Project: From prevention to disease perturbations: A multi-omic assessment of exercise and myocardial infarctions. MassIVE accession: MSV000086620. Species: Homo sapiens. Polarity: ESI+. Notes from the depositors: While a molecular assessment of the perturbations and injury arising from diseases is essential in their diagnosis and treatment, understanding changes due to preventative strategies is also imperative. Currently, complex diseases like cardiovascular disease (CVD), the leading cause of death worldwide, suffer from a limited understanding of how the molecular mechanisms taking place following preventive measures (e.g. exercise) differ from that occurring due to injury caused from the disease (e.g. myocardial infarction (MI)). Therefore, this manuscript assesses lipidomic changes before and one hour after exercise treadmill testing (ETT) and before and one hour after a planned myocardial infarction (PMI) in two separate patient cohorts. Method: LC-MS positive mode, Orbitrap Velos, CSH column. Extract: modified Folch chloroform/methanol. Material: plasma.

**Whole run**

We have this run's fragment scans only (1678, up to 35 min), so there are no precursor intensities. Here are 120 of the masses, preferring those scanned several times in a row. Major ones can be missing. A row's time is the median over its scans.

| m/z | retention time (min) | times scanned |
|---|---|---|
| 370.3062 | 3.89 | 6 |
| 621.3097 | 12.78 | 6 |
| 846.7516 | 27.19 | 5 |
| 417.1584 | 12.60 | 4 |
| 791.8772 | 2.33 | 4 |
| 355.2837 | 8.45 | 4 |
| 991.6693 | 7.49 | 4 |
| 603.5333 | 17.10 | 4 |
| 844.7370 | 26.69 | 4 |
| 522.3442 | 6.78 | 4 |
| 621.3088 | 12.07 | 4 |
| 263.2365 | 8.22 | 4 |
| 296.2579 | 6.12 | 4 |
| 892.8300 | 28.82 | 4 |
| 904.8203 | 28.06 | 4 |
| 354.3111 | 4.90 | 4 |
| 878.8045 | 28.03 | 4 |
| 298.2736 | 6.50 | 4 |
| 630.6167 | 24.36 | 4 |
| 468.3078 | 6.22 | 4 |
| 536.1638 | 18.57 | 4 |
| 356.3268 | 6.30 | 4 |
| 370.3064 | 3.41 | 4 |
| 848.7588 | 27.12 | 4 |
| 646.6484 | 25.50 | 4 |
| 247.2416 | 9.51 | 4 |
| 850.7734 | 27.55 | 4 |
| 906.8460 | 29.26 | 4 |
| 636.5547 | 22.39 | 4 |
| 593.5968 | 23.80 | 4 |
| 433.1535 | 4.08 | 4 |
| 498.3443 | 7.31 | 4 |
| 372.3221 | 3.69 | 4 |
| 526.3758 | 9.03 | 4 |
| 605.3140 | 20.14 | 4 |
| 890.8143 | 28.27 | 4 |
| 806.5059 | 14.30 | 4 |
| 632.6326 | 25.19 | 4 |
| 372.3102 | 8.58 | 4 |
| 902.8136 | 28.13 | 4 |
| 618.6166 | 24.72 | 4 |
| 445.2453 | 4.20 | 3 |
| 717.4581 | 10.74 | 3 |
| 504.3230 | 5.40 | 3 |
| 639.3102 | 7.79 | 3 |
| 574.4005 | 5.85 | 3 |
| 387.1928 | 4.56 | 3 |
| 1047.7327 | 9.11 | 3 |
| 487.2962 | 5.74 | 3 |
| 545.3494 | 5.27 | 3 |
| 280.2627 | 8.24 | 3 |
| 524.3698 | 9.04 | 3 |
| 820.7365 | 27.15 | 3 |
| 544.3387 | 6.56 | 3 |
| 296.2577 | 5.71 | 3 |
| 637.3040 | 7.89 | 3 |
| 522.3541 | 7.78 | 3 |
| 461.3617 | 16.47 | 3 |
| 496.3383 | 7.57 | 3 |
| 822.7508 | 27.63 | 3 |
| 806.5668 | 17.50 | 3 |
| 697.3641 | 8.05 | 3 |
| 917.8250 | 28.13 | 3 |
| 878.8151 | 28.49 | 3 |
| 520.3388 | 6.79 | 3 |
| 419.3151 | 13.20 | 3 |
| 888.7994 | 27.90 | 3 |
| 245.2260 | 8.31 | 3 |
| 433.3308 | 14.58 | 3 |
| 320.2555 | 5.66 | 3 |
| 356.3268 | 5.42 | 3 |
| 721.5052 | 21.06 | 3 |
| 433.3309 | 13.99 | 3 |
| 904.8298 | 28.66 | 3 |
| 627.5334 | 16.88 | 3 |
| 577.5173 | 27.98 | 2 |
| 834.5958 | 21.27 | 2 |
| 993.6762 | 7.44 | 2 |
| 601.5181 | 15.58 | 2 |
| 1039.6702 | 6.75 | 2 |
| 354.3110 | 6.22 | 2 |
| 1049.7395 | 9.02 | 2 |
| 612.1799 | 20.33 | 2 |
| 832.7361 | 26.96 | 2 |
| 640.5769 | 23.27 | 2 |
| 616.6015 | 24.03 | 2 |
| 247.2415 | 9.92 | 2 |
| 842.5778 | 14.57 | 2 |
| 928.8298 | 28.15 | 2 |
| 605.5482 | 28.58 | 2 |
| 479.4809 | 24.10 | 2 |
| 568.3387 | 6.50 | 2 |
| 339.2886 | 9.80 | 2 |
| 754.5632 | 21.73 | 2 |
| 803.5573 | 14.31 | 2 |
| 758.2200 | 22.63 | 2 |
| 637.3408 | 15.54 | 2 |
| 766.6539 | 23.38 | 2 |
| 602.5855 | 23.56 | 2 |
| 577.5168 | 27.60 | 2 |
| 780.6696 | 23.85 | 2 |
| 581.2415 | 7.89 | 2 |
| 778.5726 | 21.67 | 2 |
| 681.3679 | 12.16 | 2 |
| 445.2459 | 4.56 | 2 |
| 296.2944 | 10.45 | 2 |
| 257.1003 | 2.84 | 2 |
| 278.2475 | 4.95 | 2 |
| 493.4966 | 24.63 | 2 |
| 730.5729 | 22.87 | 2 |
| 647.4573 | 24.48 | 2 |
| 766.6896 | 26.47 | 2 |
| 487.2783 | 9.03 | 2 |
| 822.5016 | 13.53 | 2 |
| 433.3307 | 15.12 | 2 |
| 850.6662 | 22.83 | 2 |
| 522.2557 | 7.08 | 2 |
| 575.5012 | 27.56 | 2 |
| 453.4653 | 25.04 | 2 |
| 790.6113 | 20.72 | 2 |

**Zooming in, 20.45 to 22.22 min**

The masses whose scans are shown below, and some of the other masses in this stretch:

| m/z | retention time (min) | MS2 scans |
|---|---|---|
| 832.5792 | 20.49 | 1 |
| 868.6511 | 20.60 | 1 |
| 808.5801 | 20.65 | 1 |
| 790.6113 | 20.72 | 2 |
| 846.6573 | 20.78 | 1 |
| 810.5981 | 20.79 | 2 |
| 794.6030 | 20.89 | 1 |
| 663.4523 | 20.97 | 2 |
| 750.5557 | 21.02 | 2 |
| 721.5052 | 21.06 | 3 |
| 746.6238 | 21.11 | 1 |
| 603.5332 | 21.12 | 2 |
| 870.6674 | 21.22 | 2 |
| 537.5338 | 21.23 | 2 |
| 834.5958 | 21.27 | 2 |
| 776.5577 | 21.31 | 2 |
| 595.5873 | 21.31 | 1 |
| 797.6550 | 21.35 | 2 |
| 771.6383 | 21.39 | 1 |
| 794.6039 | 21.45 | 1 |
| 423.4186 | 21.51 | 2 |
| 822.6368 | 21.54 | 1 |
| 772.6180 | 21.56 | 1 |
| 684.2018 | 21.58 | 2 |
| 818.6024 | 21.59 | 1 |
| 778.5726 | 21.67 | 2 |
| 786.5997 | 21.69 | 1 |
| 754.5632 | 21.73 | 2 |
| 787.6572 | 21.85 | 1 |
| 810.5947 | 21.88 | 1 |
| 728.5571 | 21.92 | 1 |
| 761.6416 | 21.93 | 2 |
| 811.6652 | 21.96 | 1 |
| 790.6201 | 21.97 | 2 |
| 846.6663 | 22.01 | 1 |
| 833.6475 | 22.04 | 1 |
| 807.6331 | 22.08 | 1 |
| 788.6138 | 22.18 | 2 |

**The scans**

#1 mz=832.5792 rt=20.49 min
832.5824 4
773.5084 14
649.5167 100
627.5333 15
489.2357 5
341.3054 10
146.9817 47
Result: Tentatively the lipid PC 38:4 (C46H84NO8P, [M+Na]+).
Peaks:
- 146.9817 C2H5NaO4P+
- 341.3054 C21H41O3+
- 489.2357 C25H39NaO6P+
- 773.5084 C43H75NaO8P+ loss of C3H9N
- 832.5824 C46H84NNaO8P+ precursor

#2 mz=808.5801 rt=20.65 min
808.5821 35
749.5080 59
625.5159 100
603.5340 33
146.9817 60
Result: Ion formula probably C44H84NNaO8P+. Class: Glycerophospholipids.
Peaks:
- 146.9817 C2H5NaO4P+
- 749.5080 C41H75NaO8P+ loss of C3H9N
- 808.5821 C44H84NNaO8P+ precursor

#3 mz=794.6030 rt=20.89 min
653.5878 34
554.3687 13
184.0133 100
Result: Ion formula probably C46H85NO7P+. Class: Glycerophospholipids. A better scan would help confirm this.
Peaks:
- 653.5878 C44H77O3+

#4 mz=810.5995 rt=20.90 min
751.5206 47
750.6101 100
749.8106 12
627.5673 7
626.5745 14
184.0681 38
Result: Ion formula probably C46H85NO8P+.

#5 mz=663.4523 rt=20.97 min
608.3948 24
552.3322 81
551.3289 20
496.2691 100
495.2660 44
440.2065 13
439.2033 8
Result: Likely Tris(2,4-di-tert-butylphenyl)phosphate, CC(C)(C)c1ccc(OP(=O)(Oc2ccc(C(C)(C)C)cc2C(C)(C)C)Oc2ccc(C(C)(C)C)cc2C(C)(C)C)c(C(C)(C)C)c1 (C42H63O4P, [M+H]+).

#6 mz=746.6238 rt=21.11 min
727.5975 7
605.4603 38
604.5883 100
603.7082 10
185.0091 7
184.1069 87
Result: Ion formula probably C42H86N2O6P+. The selected precursor is its M+1 isotope peak.

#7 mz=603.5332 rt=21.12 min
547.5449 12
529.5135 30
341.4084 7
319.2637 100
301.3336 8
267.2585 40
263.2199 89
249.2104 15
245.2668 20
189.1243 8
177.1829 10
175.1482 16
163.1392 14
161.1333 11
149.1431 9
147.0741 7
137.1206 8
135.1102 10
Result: Ion formula probably C39H71O4+.

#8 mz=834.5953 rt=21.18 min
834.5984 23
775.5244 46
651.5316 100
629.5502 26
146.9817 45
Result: Ion formula probably C46H86NNaO8P+. Class: Glycerophospholipids.
Peaks:
- 146.9817 C2H5NaO4P+
- 775.5244 C43H77NaO8P+ loss of C3H9N
- 834.5984 C46H86NNaO8P+ precursor

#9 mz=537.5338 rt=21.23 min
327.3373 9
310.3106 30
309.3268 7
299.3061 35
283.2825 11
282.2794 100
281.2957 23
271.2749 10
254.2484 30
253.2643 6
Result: [M+H]+ of C34H68N2O2; a weak lead is N-[2-(hexadecanoylamino)ethyl]hexadecanamide, CCCCCCCCCCCCCCCC(=O)NCCNC(=O)CCCCCCCCCCCCCCC or something close to it. Class: Fatty Acyls.
Peaks:
- 253.2643 C16H33N2+
- 254.2484 C16H32NO+
- 271.2749 C16H35N2O+
- 281.2957 C18H37N2+
- 282.2794 C18H36NO+
- 299.3061 C18H39N2O+
- 309.3268 C20H41N2+
- 310.3106 C20H40NO+
- 327.3373 C20H43N2O+

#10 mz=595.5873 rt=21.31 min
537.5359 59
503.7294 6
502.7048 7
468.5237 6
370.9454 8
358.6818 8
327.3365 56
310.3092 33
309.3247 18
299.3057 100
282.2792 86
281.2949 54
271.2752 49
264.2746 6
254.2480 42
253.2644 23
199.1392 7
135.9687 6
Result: Tentative formulas, best first: C36H75N4O2+, score 0.45. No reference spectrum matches.

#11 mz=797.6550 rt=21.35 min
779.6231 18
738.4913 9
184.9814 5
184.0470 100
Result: Ion formula probably C46H90N2O6P+. A better scan would help confirm this.

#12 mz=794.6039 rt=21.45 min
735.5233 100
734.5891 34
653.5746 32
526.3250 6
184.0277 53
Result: Ion formula probably C46H85NO7P+. A better scan would help confirm this.

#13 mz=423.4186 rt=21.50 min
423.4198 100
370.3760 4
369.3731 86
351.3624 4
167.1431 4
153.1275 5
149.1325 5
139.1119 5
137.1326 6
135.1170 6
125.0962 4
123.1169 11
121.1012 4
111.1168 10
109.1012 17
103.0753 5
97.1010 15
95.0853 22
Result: Tentative formulas, best first: C28H55O2+, score 0.90. Top candidate: [M+H]+ of C28H54O2. If C28H55O2+: fragment formulas: 369.3731 C24H49O2+, 351.3624 C24H47O+, 167.1431 C11H19O+, 153.1275 C10H17O+, 149.1325 C11H17+, 139.1119 C9H15O+, 137.1326 C10H17+, 135.1170 C10H15+, 125.0962 C8H13O+, 123.1169 C9H15+, 121.1012 C9H13+, 111.1168 C8H15+, 109.1012 C8H13+, 103.0753 C5H11O2+, 97.1010 C7H13+, 95.0853 C7H11+. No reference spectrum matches.

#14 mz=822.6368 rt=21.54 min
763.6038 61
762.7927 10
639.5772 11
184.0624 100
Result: Ion formula probably C48H89NO7P+. A better scan would help confirm this. Some main peaks are unassigned, so the spectrum may be mixed.

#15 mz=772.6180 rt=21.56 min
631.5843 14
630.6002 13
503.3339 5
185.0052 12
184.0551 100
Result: Composition C44H87NO7P+; not identified further. A better scan would help confirm this. Some main peaks are unassigned, so the spectrum may be mixed.

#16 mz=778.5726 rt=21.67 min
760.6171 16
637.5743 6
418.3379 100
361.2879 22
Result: Composition C45H81NO7P+; not identified further. A better scan would help confirm this.

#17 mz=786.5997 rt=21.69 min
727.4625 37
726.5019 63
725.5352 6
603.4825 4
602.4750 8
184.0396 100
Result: Ion formula probably C44H85NO8P+. Class: Glycerophospholipids.
Peaks:
- 184.0396 C11H6NO2+

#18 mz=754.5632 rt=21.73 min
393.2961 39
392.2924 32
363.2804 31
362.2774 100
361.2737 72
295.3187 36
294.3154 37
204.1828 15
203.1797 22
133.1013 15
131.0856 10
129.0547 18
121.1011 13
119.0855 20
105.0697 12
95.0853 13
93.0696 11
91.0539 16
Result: Low-mass fragments fit 133.1013 C10H13+, 131.0856 C10H11+, 129.0547 C6H9O3+, 121.1011 C9H13+, 119.0855 C9H11+, 105.0697 C8H9+, 95.0853 C7H11+, 93.0696 C7H9+, 91.0539 C7H7+. Often a marker: 91.0539 (benzyl or tropylium); isomers are possible. No confident formula. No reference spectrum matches.

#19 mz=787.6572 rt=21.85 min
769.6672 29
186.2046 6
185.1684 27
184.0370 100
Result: Ion formula probably C45H90N2O6P+. The selected precursor is its M+2 isotope peak.

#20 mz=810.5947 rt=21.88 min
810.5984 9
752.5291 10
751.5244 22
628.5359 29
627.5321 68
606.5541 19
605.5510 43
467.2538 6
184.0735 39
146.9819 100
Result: Composition C44H86NNaO8P+; not identified further. A better scan would help confirm this.
Peaks:
- 146.9819 C2H5NaO4P+
- 467.2538 C23H41NaO6P+
- 605.5510 C39H73O4+
- 751.5244 C41H77NaO8P+ loss of C3H9N
- 810.5984 C44H86NNaO8P+ precursor

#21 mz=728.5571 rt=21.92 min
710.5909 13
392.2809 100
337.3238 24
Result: Ion formula probably C41H79NO7P+. A better scan would help confirm this.
Peaks:
- 392.2809 C23H38NO4+

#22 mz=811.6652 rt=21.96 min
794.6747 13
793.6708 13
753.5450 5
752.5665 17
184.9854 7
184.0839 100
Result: C47H92N2O6P+; most likely C47H91N2O6P as [M+H]+. No structure assigned. A better scan would help confirm this.
Peaks:
- 184.0839 C8H12N2O3+•

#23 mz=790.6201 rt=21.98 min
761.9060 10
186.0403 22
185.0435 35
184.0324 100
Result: Ion formula probably C44H87NO8P+. The selected precursor is its M+2 isotope peak.

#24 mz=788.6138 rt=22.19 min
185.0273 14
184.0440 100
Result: Ion formula probably C44H87NO8P+. Class: Glycerophospholipids.

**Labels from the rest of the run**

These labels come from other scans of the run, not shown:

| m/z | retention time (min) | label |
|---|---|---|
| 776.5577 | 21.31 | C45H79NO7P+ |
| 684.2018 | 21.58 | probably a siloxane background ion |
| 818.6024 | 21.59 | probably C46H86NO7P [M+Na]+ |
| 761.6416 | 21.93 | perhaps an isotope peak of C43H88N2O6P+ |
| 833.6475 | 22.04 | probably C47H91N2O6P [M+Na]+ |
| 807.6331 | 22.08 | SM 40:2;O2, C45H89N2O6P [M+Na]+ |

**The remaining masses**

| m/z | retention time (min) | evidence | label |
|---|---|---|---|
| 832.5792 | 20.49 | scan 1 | tentatively PC 38:4, C46H84NO8P [M+Na]+ |
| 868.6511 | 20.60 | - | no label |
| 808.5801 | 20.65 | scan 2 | tentatively C44H84NNaO8P+ |
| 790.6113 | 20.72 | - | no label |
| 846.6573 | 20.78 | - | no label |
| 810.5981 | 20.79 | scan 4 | tentatively C46H85NO8P+ |
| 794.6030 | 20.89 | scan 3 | tentatively C46H85NO7P+ |
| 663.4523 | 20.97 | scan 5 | likely Tris(2,4-di-tert-butylphenyl)phosphate, C42H63O4P [M+H]+, usually a lab contaminant |
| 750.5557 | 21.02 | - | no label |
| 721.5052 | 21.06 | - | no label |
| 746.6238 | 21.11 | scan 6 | perhaps an isotope peak of C42H86N2O6P+ |
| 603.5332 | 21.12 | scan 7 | tentatively C39H71O4+ |
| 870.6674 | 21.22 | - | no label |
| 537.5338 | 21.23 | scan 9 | tentatively N-[2-(hexadecanoylamino)ethyl]hexadecanamide or an isomer, C34H68N2O2 [M+H]+, usually a lab contaminant |
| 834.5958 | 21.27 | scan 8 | tentatively C46H86NNaO8P+ |
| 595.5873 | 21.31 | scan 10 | no label |
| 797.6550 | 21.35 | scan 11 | tentatively C46H90N2O6P+ |
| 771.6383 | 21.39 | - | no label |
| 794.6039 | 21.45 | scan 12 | tentatively C46H85NO7P+ |
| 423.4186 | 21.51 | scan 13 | no label |
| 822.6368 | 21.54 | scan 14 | tentatively C48H89NO7P+ (the spectrum may be mixed) |
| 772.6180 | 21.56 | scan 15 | probably C44H87NO7P+ (the spectrum may be mixed) |
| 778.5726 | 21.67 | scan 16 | probably C45H81NO7P+ |
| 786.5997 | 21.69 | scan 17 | tentatively C44H85NO8P+ |
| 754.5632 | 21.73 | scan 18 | no label |
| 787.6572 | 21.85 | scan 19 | perhaps an isotope peak of C45H90N2O6P+ |
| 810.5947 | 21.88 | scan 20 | probably C44H86NNaO8P+ |
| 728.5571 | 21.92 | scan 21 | tentatively C41H79NO7P+ |
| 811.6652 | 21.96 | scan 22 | probably C47H91N2O6P [M+H]+ |
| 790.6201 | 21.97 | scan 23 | perhaps an isotope peak of C44H87NO8P+ |
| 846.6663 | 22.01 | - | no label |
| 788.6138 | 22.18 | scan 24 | tentatively C44H87NO8P+ |